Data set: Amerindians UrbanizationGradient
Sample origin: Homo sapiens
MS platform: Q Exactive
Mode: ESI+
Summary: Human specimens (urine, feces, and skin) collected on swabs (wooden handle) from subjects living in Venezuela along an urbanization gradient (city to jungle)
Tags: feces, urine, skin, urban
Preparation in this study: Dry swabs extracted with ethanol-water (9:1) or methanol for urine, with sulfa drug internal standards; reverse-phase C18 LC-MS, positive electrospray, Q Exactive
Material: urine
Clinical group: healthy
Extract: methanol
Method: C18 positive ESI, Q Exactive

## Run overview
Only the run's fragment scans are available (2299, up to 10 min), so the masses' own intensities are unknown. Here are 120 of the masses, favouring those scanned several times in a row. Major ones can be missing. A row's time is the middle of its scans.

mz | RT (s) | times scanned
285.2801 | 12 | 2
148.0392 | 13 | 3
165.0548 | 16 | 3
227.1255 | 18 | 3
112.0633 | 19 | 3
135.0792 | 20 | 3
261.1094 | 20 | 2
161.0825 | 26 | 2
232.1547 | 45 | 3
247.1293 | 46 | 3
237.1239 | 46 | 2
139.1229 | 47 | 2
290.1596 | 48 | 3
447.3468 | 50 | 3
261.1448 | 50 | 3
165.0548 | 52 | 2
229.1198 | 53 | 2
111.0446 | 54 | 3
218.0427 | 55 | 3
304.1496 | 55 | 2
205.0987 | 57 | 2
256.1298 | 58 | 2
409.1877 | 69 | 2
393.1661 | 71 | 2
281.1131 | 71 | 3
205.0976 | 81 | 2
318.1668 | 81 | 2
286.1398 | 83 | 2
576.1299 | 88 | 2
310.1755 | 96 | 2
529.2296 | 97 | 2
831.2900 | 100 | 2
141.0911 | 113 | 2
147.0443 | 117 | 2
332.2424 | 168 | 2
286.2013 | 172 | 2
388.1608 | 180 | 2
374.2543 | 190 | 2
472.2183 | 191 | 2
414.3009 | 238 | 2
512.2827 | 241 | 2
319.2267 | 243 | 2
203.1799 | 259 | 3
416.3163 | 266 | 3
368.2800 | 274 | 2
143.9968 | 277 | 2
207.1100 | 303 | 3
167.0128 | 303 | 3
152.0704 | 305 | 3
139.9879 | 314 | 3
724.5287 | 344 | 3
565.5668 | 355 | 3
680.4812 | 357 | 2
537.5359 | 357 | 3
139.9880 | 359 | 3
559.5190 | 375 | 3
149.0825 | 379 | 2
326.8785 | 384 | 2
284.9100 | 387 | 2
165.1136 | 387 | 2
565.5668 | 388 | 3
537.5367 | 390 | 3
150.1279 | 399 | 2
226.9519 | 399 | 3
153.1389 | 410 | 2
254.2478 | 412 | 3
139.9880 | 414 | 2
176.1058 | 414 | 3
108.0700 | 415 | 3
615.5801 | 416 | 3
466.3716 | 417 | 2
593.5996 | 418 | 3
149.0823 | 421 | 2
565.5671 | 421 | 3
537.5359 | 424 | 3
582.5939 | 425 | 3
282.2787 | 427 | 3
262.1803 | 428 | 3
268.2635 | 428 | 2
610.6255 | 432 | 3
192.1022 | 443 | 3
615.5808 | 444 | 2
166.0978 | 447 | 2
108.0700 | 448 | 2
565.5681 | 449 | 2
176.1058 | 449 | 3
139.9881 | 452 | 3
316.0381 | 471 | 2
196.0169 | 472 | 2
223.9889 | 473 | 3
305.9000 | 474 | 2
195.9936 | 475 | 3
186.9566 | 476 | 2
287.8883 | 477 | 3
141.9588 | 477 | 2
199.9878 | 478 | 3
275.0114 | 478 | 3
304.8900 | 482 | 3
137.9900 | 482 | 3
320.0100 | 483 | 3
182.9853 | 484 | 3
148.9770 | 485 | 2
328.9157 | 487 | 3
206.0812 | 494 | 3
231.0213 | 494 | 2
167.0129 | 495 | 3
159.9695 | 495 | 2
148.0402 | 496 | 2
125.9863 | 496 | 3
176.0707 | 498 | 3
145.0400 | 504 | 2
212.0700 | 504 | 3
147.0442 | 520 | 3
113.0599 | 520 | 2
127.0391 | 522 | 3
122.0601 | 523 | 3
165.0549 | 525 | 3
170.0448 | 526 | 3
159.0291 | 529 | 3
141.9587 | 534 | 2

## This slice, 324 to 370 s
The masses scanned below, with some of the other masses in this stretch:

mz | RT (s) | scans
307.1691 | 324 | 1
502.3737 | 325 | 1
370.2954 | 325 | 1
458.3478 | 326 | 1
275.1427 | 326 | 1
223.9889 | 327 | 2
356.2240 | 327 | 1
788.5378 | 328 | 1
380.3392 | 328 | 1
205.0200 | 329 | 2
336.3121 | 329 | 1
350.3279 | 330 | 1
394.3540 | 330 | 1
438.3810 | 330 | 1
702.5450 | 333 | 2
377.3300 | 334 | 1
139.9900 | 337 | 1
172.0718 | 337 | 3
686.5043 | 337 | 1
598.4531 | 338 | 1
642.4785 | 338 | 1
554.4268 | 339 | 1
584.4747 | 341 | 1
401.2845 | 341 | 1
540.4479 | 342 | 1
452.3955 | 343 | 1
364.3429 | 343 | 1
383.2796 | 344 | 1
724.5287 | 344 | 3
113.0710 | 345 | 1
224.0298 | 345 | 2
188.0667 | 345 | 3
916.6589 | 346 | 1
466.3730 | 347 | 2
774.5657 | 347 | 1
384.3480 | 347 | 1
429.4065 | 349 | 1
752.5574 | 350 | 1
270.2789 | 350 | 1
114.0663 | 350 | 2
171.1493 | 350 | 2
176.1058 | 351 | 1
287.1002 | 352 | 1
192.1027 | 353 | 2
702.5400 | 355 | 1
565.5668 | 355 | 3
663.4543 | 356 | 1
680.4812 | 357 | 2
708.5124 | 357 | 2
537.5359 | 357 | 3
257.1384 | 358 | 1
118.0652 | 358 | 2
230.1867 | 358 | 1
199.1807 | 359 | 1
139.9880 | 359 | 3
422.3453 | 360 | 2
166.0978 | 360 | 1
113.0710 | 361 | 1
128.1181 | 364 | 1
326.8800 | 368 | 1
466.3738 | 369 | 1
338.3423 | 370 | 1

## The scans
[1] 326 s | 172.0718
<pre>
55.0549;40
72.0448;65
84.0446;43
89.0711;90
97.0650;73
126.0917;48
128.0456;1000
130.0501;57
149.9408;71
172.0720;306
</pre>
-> Tentatively Metronidazole, Cc1ncc([N+](=O)[O-])n1CCO (C6H9N3O3, [M+H]+).
Ranked candidates for C6H9N3O3 [M+H]+: Metronidazole, Cc1ncc([N+](=O)[O-])n1CCO: 0.55; none of these: 0.45

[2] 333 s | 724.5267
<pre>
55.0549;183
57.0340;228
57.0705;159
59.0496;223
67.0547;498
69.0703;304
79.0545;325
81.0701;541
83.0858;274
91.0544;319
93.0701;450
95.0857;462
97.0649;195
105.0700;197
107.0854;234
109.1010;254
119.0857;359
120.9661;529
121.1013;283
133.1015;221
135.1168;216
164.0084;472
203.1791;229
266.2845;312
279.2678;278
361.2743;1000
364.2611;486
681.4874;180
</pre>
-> Assigned product ions: 364.2611 C18H39NO4P+, 361.2743 C23H37O3+, 95.0857 C7H11+, 93.0701 C7H9+, 81.0701 C6H9+, 67.0547 C5H7+. Lipid PE O-36:5 (C41H74NO7P, [M+H]+); chains and positions are not fixed.

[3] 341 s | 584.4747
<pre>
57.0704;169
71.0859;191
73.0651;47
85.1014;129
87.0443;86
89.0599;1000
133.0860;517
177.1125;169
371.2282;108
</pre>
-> Fragments: 133.0860 C6H13O3+, 89.0599 C4H9O2+. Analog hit: Polidocanol | CCCCCCCCCCCCOCCOCCOCCOCCOCCOCCOCCOCCOCCO | [M+NH4]+ | delta -15.9949 | -O. Likely C30H62O9, observed as [M+NH4]+. Likely change: one oxygen fewer (a deoxy form). Treat the relationship as a lead only.

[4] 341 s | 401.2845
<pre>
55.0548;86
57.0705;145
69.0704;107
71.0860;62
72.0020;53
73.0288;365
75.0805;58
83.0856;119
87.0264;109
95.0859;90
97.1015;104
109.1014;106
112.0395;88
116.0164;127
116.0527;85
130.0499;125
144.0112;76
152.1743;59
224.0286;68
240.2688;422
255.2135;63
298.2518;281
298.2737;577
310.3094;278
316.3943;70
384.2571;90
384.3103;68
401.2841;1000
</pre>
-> Losses from the precursor: NH3 to 384.2571. Likely formula C21H40N2O3S ([M+H]+, ion C21H41N2O3S+). A better scan would help confirm this.
Ranked candidates for C21H40N2O3S [M+H]+: CCCCCCCCCCCCCCCC1NC(C(=O)NCC(=O)O)CS1 (in silico): 0.15; none of these: 0.85

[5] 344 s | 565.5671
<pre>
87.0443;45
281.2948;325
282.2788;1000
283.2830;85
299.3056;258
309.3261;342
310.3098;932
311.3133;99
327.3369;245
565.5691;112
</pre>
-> Fragments: 327.3369 C20H43N2O+, 310.3098 C20H40NO+, 309.3261 C20H41N2+, 299.3056 C18H39N2O+, 282.2788 C18H36NO+, 281.2948 C18H37N2+. Likely N-[2-(hexadecanoylamino)ethyl]octadecanamide, CCCCCCCCCCCCCCCCCC(=O)NCCNC(=O)CCCCCCCCCCCCCCC or a close isomer (C36H72N2O2, [M+H]+).

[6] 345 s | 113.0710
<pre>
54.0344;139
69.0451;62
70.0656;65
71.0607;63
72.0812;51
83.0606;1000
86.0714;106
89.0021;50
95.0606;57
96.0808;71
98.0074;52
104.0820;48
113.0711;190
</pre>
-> Losses from the precursor: CH2O to 83.0606. Assigned ions: 83.0606 C4H7N2+, 71.0607 C3H7N2+, 70.0656 C4H8N+, 54.0344 C3H4N+. Likely formula C5H8N2O ([M+H]+, ion C5H9N2O+).

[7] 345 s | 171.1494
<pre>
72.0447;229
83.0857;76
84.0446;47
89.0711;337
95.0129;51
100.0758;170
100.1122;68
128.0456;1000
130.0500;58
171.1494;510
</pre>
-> Ion formula probably C9H19N2O+. A better scan would help confirm this.

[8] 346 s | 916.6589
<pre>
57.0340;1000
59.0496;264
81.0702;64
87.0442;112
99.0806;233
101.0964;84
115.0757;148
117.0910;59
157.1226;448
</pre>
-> [M+NH4]+ of C46H90O16; a weak lead is CCCCCCCCC=CCCCCCCCC(=O)OCCOCCOCCOCCOCCOCCOCCOCCOCCOCCOCCOCCOCCOCCO or something close to it. A better scan would help confirm this.

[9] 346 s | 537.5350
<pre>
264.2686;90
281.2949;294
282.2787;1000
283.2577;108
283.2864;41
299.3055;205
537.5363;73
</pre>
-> [M+H]+ of C34H68N2O2; a weak lead is N-[2-(hexadecanoylamino)ethyl]hexadecanamide, CCCCCCCCCCCCCCCC(=O)NCCNC(=O)CCCCCCCCCCCCCCC or something close to it.

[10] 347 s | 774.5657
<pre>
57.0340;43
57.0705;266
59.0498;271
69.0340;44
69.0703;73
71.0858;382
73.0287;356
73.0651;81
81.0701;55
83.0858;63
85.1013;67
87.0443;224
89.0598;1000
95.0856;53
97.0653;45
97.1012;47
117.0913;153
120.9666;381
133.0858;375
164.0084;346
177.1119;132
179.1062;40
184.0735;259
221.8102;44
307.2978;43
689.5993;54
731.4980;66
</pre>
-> Ion formula probably C42H81NO9P+. A better scan would help confirm this.

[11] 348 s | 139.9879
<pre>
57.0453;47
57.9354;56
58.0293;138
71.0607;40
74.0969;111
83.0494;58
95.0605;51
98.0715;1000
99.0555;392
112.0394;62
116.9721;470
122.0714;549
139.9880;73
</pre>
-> Reads as inorganic or metal-containing ion. A better scan would help confirm this.

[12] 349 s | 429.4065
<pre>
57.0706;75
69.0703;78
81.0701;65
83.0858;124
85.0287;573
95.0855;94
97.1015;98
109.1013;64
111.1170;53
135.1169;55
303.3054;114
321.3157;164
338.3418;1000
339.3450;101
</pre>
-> Losses from the precursor: C3H9NO2 to 338.3418. Ion formula C25H53N2O3+; adduct and structure open. A better scan would help confirm this.

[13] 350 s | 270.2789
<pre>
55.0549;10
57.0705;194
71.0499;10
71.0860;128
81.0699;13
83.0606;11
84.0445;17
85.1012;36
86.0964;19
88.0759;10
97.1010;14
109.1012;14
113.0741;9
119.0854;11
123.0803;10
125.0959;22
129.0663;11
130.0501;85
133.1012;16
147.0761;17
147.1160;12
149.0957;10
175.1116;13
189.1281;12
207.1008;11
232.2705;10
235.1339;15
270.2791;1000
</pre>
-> Assigned ions: 71.0860 C5H11+, 57.0705 C4H9+. Ion formula probably C17H36NO+.

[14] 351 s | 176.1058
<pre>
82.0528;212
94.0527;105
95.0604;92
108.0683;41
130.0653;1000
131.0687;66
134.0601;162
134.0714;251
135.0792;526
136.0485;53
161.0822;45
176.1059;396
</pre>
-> Losses from the precursor: C3H6 to 134.0601. Small ions: 134.0714 C7H8N3+, 130.0653 C9H8N+. Often a marker: 130.0653 (indole methylene); isomers are possible. No formula scored well. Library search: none.

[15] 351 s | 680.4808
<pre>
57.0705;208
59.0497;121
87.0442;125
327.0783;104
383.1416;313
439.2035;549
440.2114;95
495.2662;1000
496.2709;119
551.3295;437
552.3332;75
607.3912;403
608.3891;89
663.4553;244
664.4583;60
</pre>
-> Losses from the precursor: NH3 to 663.4553. Fragments: 663.4553 C42H64O4P+, 607.3912 C38H56O4P+, 551.3295 C34H48O4P+, 495.2662 C30H40O4P+, 439.2035 C26H32O4P+, 383.1416 C22H24O4P+. [M+NH4]+ of C42H63O4P, probably Tris(2,4-di-tert-butylphenyl)phosphate, CC(C)(C)c1ccc(OP(=O)(Oc2ccc(C(C)(C)C)cc2C(C)(C)C)Oc2ccc(C(C)(C)C)cc2C(C)(C)C)c(C(C)(C)C)c1.
Ranked candidates for C42H63O4P [M+NH4]+: Tris(2,4-di-tert-butylphenyl)phosphate, CC(C)(C)c1ccc(OP(=O)(Oc2ccc(C(C)(C)C)cc2C(C)(C)C)Oc2ccc(C(C)(C)C)cc2C(C)(C)C)c(C(C)(C)C)c1: 0.86; none of these: 0.14

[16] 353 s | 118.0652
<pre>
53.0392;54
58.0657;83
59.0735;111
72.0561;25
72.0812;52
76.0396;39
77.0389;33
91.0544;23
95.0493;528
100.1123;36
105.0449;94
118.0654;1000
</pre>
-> Ion formula C8H8N+; adduct and structure open.

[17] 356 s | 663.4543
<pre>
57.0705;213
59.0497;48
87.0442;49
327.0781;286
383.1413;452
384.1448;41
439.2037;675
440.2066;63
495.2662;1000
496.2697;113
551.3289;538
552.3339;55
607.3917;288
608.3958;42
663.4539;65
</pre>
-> Appears at about the same time as scan 15, and together they fit one molecule, C42H63O4P, as [M+NH4]+ there and [M+H]+ here. C42H63O4P, seen as [M+H]+. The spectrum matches Tris(2,4-di-tert-butylphenyl)phosphate, CC(C)(C)c1ccc(OP(=O)(Oc2ccc(C(C)(C)C)cc2C(C)(C)C)Oc2ccc(C(C)(C)C)cc2C(C)(C)C)c(C(C)(C)C)c1 (MSI level 2).

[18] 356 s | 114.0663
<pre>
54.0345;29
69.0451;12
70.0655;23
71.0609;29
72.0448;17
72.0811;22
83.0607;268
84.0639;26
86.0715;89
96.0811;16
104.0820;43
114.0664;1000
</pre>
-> Losses from the precursor: CO to 86.0715, HNCO to 71.0609. Likely formula C4H7N3O ([M+H]+, ion C4H8N3O+).

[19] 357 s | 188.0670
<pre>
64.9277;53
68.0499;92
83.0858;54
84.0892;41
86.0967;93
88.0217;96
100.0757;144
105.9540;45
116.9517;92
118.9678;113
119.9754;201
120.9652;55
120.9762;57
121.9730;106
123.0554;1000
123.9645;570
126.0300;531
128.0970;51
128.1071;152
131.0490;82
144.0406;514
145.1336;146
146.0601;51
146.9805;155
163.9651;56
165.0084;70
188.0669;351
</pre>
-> Ion formula probably C6H10N3O4+.

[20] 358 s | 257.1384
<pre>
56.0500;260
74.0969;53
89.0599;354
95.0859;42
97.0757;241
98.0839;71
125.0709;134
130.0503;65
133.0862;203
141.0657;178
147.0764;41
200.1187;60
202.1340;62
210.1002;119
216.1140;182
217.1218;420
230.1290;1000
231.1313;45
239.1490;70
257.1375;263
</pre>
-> Small ions: 97.0757 C5H9N2+, 89.0599 C4H9O2+, 74.0969 C4H12N+, 56.0500 C3H6N+. Often a marker: 89.0599 (polyethylene glycol unit); isomers are possible. No formula scored well. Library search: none.

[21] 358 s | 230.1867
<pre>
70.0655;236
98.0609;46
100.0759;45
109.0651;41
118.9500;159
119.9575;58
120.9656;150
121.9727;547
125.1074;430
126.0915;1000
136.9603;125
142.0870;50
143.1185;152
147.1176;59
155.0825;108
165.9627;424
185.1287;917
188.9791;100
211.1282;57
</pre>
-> Losses from the precursor: C2H7N to 185.1287. Ion formula probably C11H24N3O2+.
Ranked candidates for C11H20N2O2 [M+NH4]+: N-[3-(2-oxopyrrolidin-1-yl)propyl]butanamide, CCCC(=O)NCCCN1CCCC1=O: 0.20; none of these: 0.80

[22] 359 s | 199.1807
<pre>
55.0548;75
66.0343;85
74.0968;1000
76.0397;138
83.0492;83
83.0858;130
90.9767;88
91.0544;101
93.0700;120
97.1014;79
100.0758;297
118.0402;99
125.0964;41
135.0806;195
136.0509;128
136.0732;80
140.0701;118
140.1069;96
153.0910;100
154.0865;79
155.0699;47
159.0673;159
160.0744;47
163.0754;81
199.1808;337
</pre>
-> Fragment formulas: 100.0758 C5H10NO+, 83.0858 C6H11+, 74.0968 C4H12N+. Ion formula probably C11H23N2O+.
Ranked candidates for C11H22N2O [M+H]+: 3-cyclohexyl-1,1-diethylurea, CCN(CC)C(=O)NC1CCCCC1: 0.21; none of these: 0.79

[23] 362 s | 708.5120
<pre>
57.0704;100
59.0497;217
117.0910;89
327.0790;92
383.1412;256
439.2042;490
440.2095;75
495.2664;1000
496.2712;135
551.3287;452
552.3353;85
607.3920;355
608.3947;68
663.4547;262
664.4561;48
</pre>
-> Losses from the precursor: C2H7N to 663.4547. Small ions: 59.0497 C3H7O+, 57.0704 C4H9+. Ranked ion formulas (unconfirmed): C37H76NO7P2+, score 0.10. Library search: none.

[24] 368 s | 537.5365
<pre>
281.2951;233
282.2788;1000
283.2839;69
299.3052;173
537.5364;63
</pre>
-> [M+H]+ of C34H68N2O2; a weak lead is N-[2-(hexadecanoylamino)ethyl]hexadecanamide, CCCCCCCCCCCCCCCC(=O)NCCNC(=O)CCCCCCCCCCCCCCC or something close to it.

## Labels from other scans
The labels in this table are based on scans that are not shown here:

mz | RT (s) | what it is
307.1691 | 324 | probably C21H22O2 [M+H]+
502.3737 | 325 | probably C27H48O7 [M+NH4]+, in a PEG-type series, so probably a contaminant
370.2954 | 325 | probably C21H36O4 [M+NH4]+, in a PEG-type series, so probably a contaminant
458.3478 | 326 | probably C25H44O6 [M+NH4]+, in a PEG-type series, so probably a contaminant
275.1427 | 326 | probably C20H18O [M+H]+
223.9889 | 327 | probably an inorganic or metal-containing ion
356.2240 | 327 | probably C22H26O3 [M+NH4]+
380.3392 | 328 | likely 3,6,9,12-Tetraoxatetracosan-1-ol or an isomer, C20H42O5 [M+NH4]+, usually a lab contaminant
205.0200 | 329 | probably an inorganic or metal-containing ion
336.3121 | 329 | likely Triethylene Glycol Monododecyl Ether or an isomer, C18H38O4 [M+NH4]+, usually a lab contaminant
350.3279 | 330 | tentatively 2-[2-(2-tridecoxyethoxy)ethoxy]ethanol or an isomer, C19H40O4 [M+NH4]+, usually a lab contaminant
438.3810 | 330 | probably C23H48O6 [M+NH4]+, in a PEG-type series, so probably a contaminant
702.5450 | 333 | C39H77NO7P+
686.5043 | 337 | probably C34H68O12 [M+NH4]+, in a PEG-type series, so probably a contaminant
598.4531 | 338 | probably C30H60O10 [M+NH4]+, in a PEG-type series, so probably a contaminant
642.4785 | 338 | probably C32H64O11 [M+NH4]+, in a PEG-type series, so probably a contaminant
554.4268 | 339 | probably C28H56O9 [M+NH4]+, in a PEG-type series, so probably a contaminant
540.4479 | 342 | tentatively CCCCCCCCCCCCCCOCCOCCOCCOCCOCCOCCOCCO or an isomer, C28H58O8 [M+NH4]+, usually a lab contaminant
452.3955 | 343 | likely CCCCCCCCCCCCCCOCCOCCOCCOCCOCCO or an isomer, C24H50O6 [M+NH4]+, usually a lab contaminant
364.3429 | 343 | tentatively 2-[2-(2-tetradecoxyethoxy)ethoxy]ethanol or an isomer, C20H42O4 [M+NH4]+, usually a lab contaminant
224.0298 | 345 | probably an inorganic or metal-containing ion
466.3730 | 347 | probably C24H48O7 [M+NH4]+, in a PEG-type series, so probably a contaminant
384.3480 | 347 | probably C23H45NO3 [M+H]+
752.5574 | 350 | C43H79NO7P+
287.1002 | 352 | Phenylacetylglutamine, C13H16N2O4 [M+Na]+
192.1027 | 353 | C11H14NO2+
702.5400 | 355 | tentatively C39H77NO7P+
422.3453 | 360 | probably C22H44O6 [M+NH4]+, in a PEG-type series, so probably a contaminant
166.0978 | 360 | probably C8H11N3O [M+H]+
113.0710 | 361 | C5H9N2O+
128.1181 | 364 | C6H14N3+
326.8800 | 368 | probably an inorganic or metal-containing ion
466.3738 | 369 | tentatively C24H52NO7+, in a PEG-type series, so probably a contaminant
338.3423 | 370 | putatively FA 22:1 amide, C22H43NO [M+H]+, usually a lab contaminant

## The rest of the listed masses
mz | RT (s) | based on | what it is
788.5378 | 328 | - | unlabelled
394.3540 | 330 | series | probably an ethoxylated polymer, one of a series 44.026 Da apart in neutral mass
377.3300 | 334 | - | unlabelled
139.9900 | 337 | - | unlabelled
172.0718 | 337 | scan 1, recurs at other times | tentatively Metronidazole, C6H9N3O3 [M+H]+ (perhaps background, or a peak's tail)
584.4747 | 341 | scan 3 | probably C30H62O9 [M+NH4]+, in a PEG-type series, so probably a contaminant
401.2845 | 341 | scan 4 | probably C21H40N2O3S [M+H]+
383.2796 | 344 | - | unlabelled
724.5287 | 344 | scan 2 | PE O-36:5, C41H74NO7P [M+H]+
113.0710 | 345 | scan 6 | probably C5H8N2O [M+H]+
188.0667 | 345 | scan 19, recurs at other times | tentatively C6H10N3O4+ (perhaps background, or a peak's tail)
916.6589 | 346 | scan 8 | tentatively CCCCCCCCC=CCCCCCCCC(=O)OCCOCCOCCOCCOCCOCCOCCOCCOCCOCCOCCOCCOCCOCCO or an isomer, C46H90O16 [M+NH4]+, usually a lab contaminant
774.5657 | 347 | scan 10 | tentatively C42H81NO9P+
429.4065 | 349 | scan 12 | probably C25H53N2O3+
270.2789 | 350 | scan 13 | tentatively C17H36NO+
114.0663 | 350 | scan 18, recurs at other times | probably C4H7N3O [M+H]+ (perhaps background, or a peak's tail)
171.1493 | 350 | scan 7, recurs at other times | tentatively C9H19N2O+ (perhaps background, or a peak's tail)
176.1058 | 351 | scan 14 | unlabelled
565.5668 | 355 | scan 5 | likely N-[2-(hexadecanoylamino)ethyl]octadecanamide or an isomer, C36H72N2O2 [M+H]+, usually a lab contaminant
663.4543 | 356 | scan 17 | putatively Tris(2,4-di-tert-butylphenyl)phosphate, C42H63O4P [M+H]+, usually a lab contaminant
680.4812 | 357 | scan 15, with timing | probably [M+NH4]+ of the molecule that gives 663.4543 (putatively Tris(2,4-di-tert-butylphenyl)phosphate), usually a lab contaminant
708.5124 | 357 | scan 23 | unlabelled
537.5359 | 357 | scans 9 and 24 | tentatively N-[2-(hexadecanoylamino)ethyl]hexadecanamide or an isomer, C34H68N2O2 [M+H]+, usually a lab contaminant
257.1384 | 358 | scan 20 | unlabelled
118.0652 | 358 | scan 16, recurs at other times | probably C8H8N+ (perhaps background, or a peak's tail)
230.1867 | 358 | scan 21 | tentatively C11H24N3O2+
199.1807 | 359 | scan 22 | tentatively C11H23N2O+
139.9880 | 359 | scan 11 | probably an inorganic or metal-containing ion

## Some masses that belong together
- At 356 s, 2 masses probably come from one molecule, putatively Tris(2,4-di-tert-butylphenyl)phosphate (C42H63O4P), usually a lab contaminant: 663.4543 [M+H]+ and 680.4812 [M+NH4]+.